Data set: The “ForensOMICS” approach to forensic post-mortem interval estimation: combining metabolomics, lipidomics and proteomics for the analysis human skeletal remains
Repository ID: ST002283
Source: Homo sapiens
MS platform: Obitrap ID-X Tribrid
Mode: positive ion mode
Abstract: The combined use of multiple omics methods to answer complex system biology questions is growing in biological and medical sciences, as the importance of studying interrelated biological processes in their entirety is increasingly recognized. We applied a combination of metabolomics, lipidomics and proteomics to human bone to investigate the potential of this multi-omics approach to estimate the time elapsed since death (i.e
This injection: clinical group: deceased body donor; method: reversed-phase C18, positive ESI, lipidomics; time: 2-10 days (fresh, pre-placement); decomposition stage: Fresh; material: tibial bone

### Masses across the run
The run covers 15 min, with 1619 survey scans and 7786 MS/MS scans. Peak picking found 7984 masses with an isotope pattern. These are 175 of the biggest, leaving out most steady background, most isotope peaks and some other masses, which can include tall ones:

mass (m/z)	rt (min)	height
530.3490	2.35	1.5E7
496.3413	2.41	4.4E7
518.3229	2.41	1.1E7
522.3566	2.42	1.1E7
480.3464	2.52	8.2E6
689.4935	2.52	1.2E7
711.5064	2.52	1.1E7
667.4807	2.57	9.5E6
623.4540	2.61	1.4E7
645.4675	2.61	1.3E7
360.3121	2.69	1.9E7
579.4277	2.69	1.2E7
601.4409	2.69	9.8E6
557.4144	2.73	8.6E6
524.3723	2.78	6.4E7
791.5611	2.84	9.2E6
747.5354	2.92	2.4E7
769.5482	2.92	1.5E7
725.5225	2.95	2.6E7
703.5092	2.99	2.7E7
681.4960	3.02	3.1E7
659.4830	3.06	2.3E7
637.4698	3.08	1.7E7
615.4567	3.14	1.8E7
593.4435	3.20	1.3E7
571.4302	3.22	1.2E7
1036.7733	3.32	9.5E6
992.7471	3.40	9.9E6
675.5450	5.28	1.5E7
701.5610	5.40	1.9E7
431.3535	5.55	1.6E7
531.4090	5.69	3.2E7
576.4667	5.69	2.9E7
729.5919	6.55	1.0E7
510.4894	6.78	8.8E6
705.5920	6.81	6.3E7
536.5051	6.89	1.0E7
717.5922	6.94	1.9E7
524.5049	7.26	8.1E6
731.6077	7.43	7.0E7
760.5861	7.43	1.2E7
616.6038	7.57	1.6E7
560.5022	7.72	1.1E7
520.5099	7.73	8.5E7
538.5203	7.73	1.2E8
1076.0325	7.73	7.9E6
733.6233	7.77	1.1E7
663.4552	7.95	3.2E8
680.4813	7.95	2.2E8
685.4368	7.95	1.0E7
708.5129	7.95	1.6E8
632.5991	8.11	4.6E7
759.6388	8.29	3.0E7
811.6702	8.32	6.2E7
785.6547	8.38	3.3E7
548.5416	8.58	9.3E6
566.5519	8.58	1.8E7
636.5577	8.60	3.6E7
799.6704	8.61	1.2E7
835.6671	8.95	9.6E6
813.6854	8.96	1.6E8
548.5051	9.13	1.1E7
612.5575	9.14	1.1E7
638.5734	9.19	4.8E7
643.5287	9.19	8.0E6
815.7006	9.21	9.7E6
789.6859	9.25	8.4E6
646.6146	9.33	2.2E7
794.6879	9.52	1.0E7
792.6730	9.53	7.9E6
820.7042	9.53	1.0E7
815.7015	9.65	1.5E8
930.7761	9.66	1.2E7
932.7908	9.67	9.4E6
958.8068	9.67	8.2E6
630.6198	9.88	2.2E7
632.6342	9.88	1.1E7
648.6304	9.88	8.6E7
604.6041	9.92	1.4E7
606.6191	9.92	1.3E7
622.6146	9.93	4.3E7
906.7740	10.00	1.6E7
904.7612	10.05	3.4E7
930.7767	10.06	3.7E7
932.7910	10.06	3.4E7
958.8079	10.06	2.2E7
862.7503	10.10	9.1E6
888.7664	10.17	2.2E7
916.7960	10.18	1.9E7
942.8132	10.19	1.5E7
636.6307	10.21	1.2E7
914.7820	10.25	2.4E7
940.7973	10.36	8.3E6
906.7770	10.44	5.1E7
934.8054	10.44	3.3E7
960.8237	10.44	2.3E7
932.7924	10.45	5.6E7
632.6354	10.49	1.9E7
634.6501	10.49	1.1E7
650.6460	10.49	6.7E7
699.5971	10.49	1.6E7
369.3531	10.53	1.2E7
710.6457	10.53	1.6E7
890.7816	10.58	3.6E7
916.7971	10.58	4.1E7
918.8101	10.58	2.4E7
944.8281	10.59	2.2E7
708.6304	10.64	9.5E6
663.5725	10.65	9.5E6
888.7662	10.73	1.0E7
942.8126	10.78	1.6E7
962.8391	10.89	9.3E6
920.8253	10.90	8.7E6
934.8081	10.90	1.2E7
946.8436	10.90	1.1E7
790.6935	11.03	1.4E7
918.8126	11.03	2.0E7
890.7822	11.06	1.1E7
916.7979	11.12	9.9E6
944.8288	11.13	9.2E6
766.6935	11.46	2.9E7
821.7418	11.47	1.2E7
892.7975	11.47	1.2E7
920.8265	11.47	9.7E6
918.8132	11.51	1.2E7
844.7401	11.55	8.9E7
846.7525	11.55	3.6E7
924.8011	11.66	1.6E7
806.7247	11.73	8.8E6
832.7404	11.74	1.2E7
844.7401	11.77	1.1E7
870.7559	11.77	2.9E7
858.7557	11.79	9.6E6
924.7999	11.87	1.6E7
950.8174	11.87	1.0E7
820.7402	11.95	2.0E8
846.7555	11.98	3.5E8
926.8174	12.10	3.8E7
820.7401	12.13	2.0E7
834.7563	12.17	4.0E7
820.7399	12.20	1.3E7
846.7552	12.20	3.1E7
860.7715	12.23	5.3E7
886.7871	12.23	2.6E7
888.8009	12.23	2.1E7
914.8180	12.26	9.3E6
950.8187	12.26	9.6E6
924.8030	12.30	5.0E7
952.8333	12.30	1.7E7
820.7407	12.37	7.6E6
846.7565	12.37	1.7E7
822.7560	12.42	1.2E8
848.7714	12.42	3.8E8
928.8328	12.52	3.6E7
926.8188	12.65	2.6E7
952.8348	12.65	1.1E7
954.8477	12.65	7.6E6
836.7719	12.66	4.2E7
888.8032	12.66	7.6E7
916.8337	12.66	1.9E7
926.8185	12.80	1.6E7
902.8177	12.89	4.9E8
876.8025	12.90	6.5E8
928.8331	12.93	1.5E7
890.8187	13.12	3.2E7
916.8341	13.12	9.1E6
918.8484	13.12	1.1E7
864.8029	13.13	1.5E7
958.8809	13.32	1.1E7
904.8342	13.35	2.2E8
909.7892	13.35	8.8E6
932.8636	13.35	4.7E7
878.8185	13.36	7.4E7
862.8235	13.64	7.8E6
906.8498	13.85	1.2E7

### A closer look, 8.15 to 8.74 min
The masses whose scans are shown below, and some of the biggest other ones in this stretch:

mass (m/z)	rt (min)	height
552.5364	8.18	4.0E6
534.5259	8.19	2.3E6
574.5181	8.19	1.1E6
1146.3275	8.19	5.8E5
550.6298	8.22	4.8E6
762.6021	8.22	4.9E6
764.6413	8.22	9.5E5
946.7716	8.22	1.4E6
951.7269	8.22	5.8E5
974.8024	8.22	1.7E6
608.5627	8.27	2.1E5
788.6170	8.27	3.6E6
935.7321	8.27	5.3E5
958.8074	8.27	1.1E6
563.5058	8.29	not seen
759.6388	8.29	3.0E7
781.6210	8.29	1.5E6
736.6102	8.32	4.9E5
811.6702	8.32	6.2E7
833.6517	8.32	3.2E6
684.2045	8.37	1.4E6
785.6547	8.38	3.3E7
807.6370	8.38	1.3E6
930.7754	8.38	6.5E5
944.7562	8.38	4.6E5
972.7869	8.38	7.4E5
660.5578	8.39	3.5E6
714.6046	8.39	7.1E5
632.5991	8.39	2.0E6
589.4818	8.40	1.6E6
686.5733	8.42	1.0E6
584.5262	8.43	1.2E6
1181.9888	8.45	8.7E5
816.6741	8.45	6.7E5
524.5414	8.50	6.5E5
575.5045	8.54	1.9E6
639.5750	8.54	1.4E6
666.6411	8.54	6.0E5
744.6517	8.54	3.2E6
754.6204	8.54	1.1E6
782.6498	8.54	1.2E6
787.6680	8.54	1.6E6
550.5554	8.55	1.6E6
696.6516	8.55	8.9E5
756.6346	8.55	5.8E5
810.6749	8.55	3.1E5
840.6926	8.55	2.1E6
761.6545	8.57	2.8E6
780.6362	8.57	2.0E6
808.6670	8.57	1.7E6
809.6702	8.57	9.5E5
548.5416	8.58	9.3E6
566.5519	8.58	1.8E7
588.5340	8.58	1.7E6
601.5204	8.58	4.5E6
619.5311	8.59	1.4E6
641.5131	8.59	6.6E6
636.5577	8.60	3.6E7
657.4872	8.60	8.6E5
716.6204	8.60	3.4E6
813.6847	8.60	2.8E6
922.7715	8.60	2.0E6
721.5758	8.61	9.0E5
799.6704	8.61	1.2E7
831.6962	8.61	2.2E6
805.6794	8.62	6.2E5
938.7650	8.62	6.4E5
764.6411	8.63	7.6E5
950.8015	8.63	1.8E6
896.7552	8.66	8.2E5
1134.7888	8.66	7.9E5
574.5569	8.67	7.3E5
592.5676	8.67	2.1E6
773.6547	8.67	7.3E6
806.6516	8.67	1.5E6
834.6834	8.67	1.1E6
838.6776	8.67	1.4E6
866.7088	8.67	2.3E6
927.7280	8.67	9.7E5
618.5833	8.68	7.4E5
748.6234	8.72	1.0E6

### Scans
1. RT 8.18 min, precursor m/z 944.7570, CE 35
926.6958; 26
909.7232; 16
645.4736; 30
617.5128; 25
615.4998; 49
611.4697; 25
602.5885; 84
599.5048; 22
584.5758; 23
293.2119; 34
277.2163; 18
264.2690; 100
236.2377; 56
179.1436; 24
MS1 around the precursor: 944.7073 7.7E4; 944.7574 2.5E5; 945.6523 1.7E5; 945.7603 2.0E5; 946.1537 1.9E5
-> Ion formula probably C57H102NO9+. This scan alone may not settle the call.
Assigned peaks:
  179.1436: C12H19O+
  236.2377: C16H30N+
  264.2690: C18H34N+
  277.2163: C18H29O2+
  293.2119: C18H29O3+
  584.5758: C40H74NO+
  599.5048: C39H67O4+
  602.5885: C40H76NO2+
  611.4697: C39H63O5+
  615.4998: C39H67O5+
  617.5128: C39H69O5+
  645.4736: C39H65O7+

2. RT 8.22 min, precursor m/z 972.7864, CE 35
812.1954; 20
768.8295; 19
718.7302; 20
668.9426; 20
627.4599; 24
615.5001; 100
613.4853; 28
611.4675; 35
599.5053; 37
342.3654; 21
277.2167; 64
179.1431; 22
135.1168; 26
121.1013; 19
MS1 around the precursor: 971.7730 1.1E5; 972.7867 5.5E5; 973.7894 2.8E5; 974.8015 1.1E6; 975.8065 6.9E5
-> Low-mass fragments fit 135.1168 C10H15+, 121.1013 C9H13+.

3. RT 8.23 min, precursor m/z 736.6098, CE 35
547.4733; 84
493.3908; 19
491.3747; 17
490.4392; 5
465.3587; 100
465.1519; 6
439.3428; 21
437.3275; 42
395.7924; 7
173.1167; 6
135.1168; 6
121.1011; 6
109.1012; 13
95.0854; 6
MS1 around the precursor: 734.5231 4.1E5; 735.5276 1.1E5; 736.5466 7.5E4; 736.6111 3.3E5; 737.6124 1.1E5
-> Likely formula C44H78O7 ([M+NH4]+, ion C44H82NO7+).
Assigned peaks:
  95.0854: C7H11+
  109.1012: C8H13+
  121.1011: C9H13+
  135.1168: C10H15+
  173.1167: C9H17O3+
  437.3275: C26H45O5+
  439.3428: C26H47O5+
  465.3587: C28H49O5+
  491.3747: C30H51O5+
  493.3908: C30H53O5+
  547.4733: C35H63O4+

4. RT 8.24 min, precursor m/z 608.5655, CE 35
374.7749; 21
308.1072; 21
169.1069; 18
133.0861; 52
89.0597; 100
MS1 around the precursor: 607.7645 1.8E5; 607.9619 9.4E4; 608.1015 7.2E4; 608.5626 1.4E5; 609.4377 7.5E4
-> Low-mass fragments fit 89.0597 C4H9O2+. Commonly read as 89.0597 (polyethylene glycol unit), though other structures fit. The spectrum may be mixed.

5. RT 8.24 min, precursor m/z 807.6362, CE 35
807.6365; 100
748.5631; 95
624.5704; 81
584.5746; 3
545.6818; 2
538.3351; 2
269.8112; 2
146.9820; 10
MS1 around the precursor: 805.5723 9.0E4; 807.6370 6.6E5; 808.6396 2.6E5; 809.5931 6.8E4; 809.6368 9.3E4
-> A weak lead: SM 40:2;O2, C45H89N2O6P, [M+Na]+.
Assigned peaks:
  146.9820: C2H5NaO4P+
  748.5631: C42H80NNaO6P+ loss of C3H9N
  807.6365: precursor

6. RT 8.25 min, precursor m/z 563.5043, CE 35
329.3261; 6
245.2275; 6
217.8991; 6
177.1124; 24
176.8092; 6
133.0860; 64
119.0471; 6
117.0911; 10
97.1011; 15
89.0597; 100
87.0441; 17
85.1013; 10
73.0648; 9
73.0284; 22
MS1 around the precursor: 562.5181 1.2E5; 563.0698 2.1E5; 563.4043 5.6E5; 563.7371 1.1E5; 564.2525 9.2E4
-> Ion formula probably C36H67O4+.
Assigned peaks:
  73.0284: C3H5O2+
  73.0648: C4H9O+
  85.1013: C6H13+
  87.0441: C4H7O2+
  97.1011: C7H13+
  117.0911: C6H13O2+
  245.2275: C18H29+

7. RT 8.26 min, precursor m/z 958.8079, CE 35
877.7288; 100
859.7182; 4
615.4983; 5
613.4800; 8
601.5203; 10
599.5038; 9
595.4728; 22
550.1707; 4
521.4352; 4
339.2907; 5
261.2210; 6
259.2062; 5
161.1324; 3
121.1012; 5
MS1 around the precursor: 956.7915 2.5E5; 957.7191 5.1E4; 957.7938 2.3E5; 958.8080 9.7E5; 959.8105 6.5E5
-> Ion formula probably C59H108NO8+.
Assigned peaks:
  121.1012: C9H13+
  259.2062: C18H27O+
  261.2210: C18H29O+
  339.2907: C21H39O3+
  599.5038: C39H67O4+
  601.5203: C39H69O4+
  615.4983: C39H67O5+
  859.7182: C57H95O5+
  877.7288: C57H97O6+

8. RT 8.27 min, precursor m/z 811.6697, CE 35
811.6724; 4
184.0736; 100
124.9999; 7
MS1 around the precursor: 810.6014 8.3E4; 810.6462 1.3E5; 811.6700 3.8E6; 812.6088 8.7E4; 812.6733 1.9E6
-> Likely formula C47H91N2O6P ([M+H]+, ion C47H92N2O6P+). Likely class: Sphingolipids.
Assigned peaks:
  124.9999: C2H6O4P+
  184.0736: C5H15NO4P+
  811.6724: precursor

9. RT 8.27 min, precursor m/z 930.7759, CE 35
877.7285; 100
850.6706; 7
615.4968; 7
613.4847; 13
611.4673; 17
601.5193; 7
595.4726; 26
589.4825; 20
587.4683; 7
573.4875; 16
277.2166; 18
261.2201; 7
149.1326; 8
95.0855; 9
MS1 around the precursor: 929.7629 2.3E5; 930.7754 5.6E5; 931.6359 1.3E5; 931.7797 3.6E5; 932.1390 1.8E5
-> Ion formula probably C57H104NO8+.
Assigned peaks:
  95.0855: C7H11+
  149.1326: C11H17+
  277.2166: C18H29O2+
  573.4875: C37H65O4+
  587.4683: C37H63O5+
  589.4825: C37H65O5+
  601.5193: C39H69O4+
  613.4847: C39H65O5+
  615.4968: C39H67O5+
  877.7285: C57H97O6+ loss of 2 H2O + NH3

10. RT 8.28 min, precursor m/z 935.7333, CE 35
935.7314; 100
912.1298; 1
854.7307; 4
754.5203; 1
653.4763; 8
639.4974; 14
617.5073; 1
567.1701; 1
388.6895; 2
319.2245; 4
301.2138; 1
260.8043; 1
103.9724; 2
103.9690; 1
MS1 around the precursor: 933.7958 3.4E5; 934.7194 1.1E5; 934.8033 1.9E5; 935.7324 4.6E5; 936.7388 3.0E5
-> Ion formula probably C57H100NaO8+.
Assigned peaks:
  301.2138: C18H30NaO2+
  319.2245: C18H32NaO3+
  935.7314: precursor

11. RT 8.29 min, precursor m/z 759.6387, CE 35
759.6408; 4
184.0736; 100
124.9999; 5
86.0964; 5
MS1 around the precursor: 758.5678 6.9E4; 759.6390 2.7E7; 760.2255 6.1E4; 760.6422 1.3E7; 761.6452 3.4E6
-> Likely formula C43H87N2O6P ([M+H]+, ion C43H88N2O6P+). Likely class: Sphingolipids.
Assigned peaks:
  86.0964: C5H12N+
  124.9999: C2H6O4P+
  184.0736: C5H15NO4P+
  759.6408: precursor

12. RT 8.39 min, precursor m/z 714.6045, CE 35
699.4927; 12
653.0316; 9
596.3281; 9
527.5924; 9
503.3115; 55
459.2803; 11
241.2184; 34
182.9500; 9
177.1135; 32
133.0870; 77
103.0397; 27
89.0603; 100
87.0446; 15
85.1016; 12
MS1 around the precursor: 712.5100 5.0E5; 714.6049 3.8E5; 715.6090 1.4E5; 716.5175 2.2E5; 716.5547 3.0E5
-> Low-mass fragments fit 89.0603 C4H9O2+, 87.0446 C4H7O2+, 85.1016 C6H13+. Commonly read as 89.0603 (polyethylene glycol unit), though other structures fit.

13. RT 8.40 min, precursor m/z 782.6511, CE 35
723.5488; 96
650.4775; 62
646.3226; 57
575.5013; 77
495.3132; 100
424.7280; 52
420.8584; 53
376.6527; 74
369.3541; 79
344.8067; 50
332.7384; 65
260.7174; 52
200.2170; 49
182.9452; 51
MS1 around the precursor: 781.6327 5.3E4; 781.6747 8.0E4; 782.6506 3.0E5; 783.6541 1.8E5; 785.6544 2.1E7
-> Ion formula probably C46H88NO8+. This scan alone may not settle the call. Some main peaks are unassigned, so the spectrum may be mixed.

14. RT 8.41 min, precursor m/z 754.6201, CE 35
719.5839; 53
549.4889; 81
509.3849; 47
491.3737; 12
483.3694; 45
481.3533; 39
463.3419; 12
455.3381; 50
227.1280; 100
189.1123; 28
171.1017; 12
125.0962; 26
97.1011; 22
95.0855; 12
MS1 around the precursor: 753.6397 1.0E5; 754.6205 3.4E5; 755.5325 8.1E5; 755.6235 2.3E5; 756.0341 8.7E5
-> Ion formula probably C44H84NO8+.
Assigned peaks:
  95.0855: C7H11+
  97.1011: C7H13+
  125.0962: C8H13O+
  171.1017: C9H15O3+
  189.1123: C9H17O4+
  227.1280: C12H19O4+
  455.3381: C26H47O6+
  481.3533: C28H49O6+
  483.3694: C28H51O6+
  509.3849: C30H53O6+
  549.4889: C35H65O4+
  719.5839: C44H79O7+ loss of H2O + NH3

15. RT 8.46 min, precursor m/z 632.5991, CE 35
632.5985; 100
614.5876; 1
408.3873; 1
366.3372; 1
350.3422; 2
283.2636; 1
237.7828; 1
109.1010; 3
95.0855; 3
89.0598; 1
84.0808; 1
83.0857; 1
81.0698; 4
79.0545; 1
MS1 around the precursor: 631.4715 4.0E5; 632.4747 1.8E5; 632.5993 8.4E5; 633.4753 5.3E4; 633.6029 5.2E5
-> Composition C41H78NO3+; not identified further.
Assigned peaks:
  79.0545: C6H7+
  81.0698: C6H9+
  83.0857: C6H11+
  84.0808: C5H10N+
  95.0855: C7H11+
  109.1010: C8H13+
  283.2636: C18H35O2+
  350.3422: C23H44NO+
  366.3372: C23H44NO2+
  614.5876: C41H76NO2+ loss of H2O
  632.5985: precursor

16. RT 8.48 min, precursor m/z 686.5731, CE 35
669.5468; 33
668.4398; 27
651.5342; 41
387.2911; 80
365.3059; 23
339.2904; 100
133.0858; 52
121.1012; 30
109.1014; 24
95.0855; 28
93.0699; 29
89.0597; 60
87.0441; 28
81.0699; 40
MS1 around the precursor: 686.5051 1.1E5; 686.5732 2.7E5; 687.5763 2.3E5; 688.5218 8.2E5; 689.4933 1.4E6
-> diacylglycerol; DG 18:1_22:5; C43H72O5; [M+NH4]+.
Assigned peaks:
  81.0699: C6H9+
  87.0441: C4H7O2+
  93.0699: C7H9+
  95.0855: C7H11+
  109.1014: C8H13+
  121.1012: C9H13+
  339.2904: C21H39O3+
  365.3059: C23H41O3+
  651.5342: C43H71O4+ loss of H2O + NH3
  669.5468: C43H73O5+ loss of NH3

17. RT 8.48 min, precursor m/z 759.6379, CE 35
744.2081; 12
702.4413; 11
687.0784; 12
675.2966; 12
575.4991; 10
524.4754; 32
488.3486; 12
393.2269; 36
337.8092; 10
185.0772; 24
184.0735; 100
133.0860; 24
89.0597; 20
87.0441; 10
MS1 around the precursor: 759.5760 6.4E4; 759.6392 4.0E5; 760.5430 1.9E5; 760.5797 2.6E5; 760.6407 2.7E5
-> SM 38:1;O2, C43H87N2O6P, [M+H]+; sphingomyelin by its class-specific fragments. Sum composition; the individual chains are not resolved.
Assigned peaks:
  87.0441: C4H7O2+
  184.0735: C5H15NO4P+
  488.3486: C26H51NO5P+

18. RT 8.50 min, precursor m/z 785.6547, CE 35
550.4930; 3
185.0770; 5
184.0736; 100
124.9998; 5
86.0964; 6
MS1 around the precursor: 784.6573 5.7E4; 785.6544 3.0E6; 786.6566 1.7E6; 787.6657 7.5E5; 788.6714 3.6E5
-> This mass peaks at the same time as that of scan 5, and together they fit one molecule, C45H89N2O6P, as [M+Na]+ there and [M+H]+ here. Level 3: SM 40:2;O2 | C45H89N2O6P | [M+H]+.
Assigned peaks:
  86.0964: C5H12N+
  124.9998: C2H6O4P+
  184.0736: C5H15NO4P+

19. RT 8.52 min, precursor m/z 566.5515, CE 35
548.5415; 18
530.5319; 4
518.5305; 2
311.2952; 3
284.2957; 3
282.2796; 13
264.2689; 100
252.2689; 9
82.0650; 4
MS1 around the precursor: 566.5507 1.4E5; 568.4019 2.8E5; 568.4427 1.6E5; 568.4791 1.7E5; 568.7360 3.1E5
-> Level 3: Cer 18:1;O2/18:0 | C36H71NO3 | [M+H]+.
Assigned peaks:
  252.2689: C17H34N+
  264.2689: C18H34N+
  282.2796: C18H36NO+
  530.5319: C36H68NO+ loss of 2 H2O
  548.5415: C36H70NO2+ loss of H2O

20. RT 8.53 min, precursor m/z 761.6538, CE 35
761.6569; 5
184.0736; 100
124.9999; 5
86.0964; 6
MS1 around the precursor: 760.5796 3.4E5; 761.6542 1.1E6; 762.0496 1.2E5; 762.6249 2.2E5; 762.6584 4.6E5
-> Likely formula C43H89N2O6P ([M+H]+, ion C43H90N2O6P+). Likely class: Sphingolipids.
Assigned peaks:
  86.0964: C5H12N+
  124.9999: C2H6O4P+
  184.0736: C5H15NO4P+
  761.6569: precursor

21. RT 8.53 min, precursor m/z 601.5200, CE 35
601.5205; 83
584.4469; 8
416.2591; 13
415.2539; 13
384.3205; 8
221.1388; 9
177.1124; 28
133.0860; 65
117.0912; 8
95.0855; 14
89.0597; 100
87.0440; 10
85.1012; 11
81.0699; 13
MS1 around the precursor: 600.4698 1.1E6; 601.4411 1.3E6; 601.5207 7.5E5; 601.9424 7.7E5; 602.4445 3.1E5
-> Composition C39H69O4+; not identified further. Another ion of the same compound would help confirm this.
Assigned peaks:
  81.0699: C6H9+
  85.1012: C6H13+
  87.0440: C4H7O2+
  95.0855: C7H11+
  117.0912: C6H13O2+
  601.5205: precursor

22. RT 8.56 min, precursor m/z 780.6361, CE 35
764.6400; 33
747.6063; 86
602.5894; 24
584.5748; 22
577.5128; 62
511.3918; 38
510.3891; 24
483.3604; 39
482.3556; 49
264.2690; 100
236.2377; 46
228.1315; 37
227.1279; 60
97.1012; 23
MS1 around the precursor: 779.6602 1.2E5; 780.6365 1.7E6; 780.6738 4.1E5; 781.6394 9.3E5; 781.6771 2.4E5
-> hexosylceramide; HexCer 40:3;O2; C46H85NO8; [M+H]+.
Assigned peaks:
  97.1012: C7H13+
  227.1279: C12H19O4+
  236.2377: C16H30N+
  264.2690: C18H34N+
  584.5748: C40H74NO+
  602.5894: C40H76NO2+

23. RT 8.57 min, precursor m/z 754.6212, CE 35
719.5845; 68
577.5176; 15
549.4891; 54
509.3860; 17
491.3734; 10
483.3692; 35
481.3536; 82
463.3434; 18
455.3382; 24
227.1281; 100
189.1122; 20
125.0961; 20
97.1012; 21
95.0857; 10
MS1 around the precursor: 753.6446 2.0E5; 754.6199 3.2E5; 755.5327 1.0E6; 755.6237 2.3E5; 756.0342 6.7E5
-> Ion formula probably C44H84NO8+.
Assigned peaks:
  95.0857: C7H11+
  97.1012: C7H13+
  125.0961: C8H13O+
  189.1122: C9H17O4+
  227.1281: C12H19O4+
  455.3382: C26H47O6+
  481.3536: C28H49O6+
  483.3692: C28H51O6+
  549.4891: C35H65O4+
  577.5176: C37H69O4+
  719.5845: C44H79O7+ loss of H2O + NH3

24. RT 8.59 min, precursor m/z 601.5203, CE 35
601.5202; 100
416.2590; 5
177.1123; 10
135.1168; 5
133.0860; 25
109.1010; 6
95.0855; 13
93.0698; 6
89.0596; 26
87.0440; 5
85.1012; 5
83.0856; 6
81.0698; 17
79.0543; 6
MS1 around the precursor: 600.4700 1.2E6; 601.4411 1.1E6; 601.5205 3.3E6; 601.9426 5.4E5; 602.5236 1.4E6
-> Ion formula probably C39H69O4+.
Assigned peaks:
  79.0543: C6H7+
  81.0698: C6H9+
  83.0856: C6H11+
  85.1012: C6H13+
  87.0440: C4H7O2+
  93.0698: C7H9+
  95.0855: C7H11+
  109.1010: C8H13+
  135.1168: C10H15+
  601.5202: precursor

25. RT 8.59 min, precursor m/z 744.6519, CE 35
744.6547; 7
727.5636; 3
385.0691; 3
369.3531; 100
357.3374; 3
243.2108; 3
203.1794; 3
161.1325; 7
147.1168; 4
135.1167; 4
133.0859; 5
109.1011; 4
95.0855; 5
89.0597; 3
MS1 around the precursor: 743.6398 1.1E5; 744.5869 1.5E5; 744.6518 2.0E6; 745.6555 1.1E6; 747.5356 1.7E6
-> Candidate ion formulas, none certain: C47H86NO5+, score 0.84. If right, neutral C47H82O5, [M+NH4]+. If C47H86NO5+: peaks explained: 369.3531 C27H45+, 161.1325 C12H17+, 135.1167 C10H15+, 95.0855 C7H11+.

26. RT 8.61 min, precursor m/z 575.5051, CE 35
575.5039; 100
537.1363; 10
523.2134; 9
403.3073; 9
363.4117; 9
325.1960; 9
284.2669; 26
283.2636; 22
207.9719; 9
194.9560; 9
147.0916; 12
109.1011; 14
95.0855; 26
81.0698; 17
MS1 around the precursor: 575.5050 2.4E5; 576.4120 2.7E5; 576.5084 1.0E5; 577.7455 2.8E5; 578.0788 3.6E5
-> Ion formula probably C37H67O4+. This scan alone may not settle the call.

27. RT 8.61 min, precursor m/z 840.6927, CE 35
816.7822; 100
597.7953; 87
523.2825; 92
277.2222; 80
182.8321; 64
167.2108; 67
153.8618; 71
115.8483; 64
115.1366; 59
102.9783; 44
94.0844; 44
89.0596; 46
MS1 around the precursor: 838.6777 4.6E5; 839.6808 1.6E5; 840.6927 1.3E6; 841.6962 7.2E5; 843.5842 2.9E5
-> Ion formula probably C48H95N3O6P+. Another ion of the same compound would help confirm this. Some main peaks are unassigned, so the spectrum may be mixed.

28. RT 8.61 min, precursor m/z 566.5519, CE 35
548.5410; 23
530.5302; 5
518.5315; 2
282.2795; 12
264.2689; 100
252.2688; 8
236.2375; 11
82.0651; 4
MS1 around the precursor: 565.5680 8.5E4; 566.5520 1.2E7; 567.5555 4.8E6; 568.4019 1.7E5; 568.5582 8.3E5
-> [M+H]+ of Cer 18:1;O2/18:0, C36H71NO3 (rule-based lipid annotation).
Assigned peaks:
  236.2375: C16H30N+
  252.2688: C17H34N+
  264.2689: C18H34N+
  282.2795: C18H36NO+
  530.5302: C36H68NO+ loss of 2 H2O
  548.5410: C36H70NO2+ loss of H2O

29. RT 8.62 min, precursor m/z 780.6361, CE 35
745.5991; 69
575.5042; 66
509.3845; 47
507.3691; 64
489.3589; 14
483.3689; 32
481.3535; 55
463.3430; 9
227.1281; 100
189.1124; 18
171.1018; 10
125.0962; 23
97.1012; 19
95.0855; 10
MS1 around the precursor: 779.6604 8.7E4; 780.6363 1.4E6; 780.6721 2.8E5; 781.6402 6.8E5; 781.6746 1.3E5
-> Ion formula probably C46H86NO8+.
Assigned peaks:
  95.0855: C7H11+
  97.1012: C7H13+
  125.0962: C8H13O+
  171.1018: C9H15O3+
  189.1124: C9H17O4+
  227.1281: C12H19O4+
  463.3430: C28H47O5+
  481.3535: C28H49O6+
  483.3689: C28H51O6+
  507.3691: C30H51O6+
  509.3845: C30H53O6+
  575.5042: C37H67O4+
  745.5991: C46H81O7+ loss of H2O + NH3

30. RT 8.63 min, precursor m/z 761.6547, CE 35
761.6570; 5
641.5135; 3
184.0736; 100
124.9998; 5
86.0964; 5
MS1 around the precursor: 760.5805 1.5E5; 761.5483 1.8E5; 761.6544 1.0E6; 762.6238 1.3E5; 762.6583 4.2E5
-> Level 3: SM 38:0;O2 | C43H89N2O6P | [M+H]+.
Assigned peaks:
  86.0964: C5H12N+
  124.9998: C2H6O4P+
  184.0736: C5H15NO4P+
  761.6570: precursor

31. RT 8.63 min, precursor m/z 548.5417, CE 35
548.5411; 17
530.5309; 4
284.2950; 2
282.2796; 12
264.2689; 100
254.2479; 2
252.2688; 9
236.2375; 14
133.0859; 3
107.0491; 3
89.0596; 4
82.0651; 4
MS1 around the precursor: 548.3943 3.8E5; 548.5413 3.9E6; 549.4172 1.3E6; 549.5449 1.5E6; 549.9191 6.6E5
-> Elutes with scan 19, and the two masses fit one molecule, C36H71NO3, as [M+H]+ there and [M+H-H2O]+ here. So this ion is probably C36H70NO2+.
Assigned peaks:
  82.0651: C5H8N+
  236.2375: C16H30N+
  252.2688: C17H34N+
  264.2689: C18H34N+
  282.2796: C18H36NO+
  548.5411: precursor

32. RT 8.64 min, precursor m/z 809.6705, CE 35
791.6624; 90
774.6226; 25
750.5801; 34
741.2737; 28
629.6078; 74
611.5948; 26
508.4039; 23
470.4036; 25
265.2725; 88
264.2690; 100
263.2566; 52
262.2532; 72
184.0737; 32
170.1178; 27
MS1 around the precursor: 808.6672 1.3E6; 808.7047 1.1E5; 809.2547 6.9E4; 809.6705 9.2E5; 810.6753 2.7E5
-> Losses from the precursor: C6H12O6 to 629.6078. Low-mass fragments fit 170.1178 C9H16NO2+.

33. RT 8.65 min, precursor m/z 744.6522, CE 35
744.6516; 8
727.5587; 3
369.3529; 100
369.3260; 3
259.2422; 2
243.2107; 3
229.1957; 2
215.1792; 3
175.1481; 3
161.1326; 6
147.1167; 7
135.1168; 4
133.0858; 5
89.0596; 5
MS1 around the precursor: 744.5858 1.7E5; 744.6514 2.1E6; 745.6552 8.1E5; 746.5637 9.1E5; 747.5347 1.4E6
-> Candidate ion formulas, none certain: C47H86NO5+, score 0.85. If right, neutral C47H82O5, [M+NH4]+. If C47H86NO5+: fragment formulas: 369.3529 C27H45+, 161.1326 C12H17+, 147.1167 C11H15+, 135.1168 C10H15+.

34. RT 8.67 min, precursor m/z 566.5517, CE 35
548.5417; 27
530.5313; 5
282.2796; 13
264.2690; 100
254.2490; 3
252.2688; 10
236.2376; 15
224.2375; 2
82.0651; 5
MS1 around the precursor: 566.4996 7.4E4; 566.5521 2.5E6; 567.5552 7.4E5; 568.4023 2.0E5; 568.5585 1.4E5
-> ceramide; Cer 18:1;O2/18:0; C36H71NO3; [M+H]+.
Assigned peaks:
  82.0651: C5H8N+
  236.2376: C16H30N+
  252.2688: C17H34N+
  264.2690: C18H34N+
  282.2796: C18H36NO+
  530.5313: C36H68NO+ loss of 2 H2O
  548.5417: C36H70NO2+ loss of H2O

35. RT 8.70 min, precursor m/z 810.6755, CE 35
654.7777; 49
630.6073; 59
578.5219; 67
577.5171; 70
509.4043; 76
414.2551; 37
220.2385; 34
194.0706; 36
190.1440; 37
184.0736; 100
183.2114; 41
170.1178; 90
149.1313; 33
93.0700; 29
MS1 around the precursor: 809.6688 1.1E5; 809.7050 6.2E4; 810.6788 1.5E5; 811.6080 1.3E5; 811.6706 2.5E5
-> Low-mass fragments fit 170.1178 C9H16NO2+, 93.0700 C7H9+.

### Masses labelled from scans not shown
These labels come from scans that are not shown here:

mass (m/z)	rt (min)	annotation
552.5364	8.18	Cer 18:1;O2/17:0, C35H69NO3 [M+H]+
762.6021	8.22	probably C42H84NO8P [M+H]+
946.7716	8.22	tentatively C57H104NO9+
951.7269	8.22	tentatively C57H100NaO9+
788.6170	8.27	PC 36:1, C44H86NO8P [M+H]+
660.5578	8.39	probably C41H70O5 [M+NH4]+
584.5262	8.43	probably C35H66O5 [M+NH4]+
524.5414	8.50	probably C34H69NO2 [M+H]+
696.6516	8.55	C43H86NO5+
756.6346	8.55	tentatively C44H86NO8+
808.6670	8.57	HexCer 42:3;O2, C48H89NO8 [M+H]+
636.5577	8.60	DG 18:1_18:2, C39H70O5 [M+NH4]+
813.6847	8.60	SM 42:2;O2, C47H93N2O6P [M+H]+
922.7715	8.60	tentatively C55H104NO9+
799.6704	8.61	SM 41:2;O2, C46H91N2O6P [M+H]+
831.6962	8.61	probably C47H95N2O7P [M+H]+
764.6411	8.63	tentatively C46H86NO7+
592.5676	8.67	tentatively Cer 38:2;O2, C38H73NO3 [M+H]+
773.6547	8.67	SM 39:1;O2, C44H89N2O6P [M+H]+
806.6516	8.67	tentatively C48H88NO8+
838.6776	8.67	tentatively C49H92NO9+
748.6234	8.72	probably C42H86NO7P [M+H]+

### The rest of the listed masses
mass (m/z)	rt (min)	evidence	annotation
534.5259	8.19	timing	probably [M+H-H2O]+ of the molecule that gives 552.5364 (Cer 18:1;O2/17:0)
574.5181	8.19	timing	probably [M+Na]+ of the molecule that gives 552.5364 (Cer 18:1;O2/17:0)
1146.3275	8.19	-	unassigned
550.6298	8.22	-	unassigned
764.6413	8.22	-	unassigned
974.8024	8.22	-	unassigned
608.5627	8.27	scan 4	unassigned
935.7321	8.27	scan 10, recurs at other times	tentatively C57H100NaO8+ (perhaps background, or a peak's tail)
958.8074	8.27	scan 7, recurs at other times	tentatively C59H108NO8+ (perhaps background, or a peak's tail)
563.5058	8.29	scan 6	tentatively C36H67O4+ (not in the survey scan, so doubtful)
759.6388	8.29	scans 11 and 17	SM 38:1;O2, C43H87N2O6P [M+H]+
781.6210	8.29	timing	probably [M+Na]+ of the molecule that gives 759.6388 (SM 38:1;O2)
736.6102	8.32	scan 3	probably C44H78O7 [M+NH4]+
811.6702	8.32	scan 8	probably C47H91N2O6P [M+H]+
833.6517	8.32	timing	probably [M+Na]+ of the molecule that gives 811.6702 (C47H91N2O6P)
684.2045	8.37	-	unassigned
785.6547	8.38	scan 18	SM 40:2;O2, C45H89N2O6P [M+H]+
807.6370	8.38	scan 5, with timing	probably [M+Na]+ of the molecule that gives 785.6547 (SM 40:2;O2)
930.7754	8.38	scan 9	tentatively C57H104NO8+
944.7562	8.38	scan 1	tentatively C57H102NO9+
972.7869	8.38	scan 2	unassigned
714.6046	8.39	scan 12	unassigned
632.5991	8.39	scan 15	C41H78NO3+
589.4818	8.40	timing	probably [M+Na]+ of the molecule that gives 584.5262 (C35H66O5)
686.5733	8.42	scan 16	DG 18:1_22:5, C43H72O5 [M+NH4]+
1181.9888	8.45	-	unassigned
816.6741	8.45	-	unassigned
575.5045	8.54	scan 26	tentatively C37H67O4+
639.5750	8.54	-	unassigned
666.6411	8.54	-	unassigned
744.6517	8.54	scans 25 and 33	unassigned
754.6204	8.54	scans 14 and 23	tentatively C44H84NO8+
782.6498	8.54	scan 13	tentatively C46H88NO8+ (the spectrum may be mixed)
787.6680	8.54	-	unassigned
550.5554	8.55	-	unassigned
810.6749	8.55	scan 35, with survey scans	probably an isotope peak of 808.6670
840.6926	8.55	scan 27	tentatively C48H95N3O6P+ (the spectrum may be mixed)
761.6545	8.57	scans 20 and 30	SM 38:0;O2, C43H89N2O6P [M+H]+
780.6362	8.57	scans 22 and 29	HexCer 40:3;O2, C46H85NO8 [M+H]+
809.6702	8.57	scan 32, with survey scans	probably an isotope peak of 808.6670
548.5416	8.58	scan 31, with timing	probably [M+H-H2O]+ of the molecule that gives 566.5519 (Cer 18:1;O2/18:0)
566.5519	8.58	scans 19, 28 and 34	Cer 18:1;O2/18:0, C36H71NO3 [M+H]+
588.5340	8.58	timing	probably [M+Na]+ of the molecule that gives 566.5519 (Cer 18:1;O2/18:0)
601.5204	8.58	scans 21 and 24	probably C39H69O4+
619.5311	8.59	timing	probably [M+H]+ of the molecule that gives 636.5577 (DG 18:1_18:2)
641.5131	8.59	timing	probably [M+Na]+ of the molecule that gives 636.5577 (DG 18:1_18:2)
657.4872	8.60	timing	probably [M+K]+ of the molecule that gives 636.5577 (DG 18:1_18:2)
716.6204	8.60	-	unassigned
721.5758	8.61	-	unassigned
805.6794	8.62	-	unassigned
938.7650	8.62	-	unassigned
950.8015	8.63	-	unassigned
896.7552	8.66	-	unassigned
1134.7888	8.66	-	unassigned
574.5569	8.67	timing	probably [M+H-H2O]+ of the molecule that gives 592.5676 (tentatively Cer 38:2;O2)
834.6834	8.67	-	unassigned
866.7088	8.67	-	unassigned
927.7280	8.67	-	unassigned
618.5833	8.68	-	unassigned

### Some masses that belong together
- At 8.18 min, 3 masses probably come from one molecule, Cer 18:1;O2/17:0 (C35H69NO3): 552.5364 [M+H]+, 574.5181 [M+Na]+ and 534.5259 [M+H-H2O]+.
- At 8.29 min, 2 masses probably come from one molecule, SM 38:1;O2 (C43H87N2O6P): 759.6388 [M+H]+ and 781.6210 [M+Na]+.
- At 8.32 min, 2 masses probably come from one molecule, C47H91N2O6P: 811.6702 [M+H]+ and 833.6517 [M+Na]+.
- At 8.38 min, 2 masses probably come from one molecule, SM 40:2;O2 (C45H89N2O6P): 785.6547 [M+H]+ and 807.6370 [M+Na]+.
- At 8.43 min, 2 masses probably come from one molecule, C35H66O5: 584.5262 [M+NH4]+ and 589.4818 [M+Na]+.
- At 8.58 min, 3 masses probably come from one molecule, Cer 18:1;O2/18:0 (C36H71NO3): 566.5519 [M+H]+, 588.5340 [M+Na]+ and 548.5416 [M+H-H2O]+.
- At 8.60 min, 4 masses probably come from one molecule, DG 18:1_18:2 (C39H70O5): 636.5577 [M+NH4]+, 619.5311 [M+H]+, 641.5131 [M+Na]+ and 657.4872 [M+K]+.
- At 8.67 min, 2 masses probably come from one molecule, tentatively Cer 38:2;O2 (C38H73NO3): 592.5676 [M+H]+ and 574.5569 [M+H-H2O]+.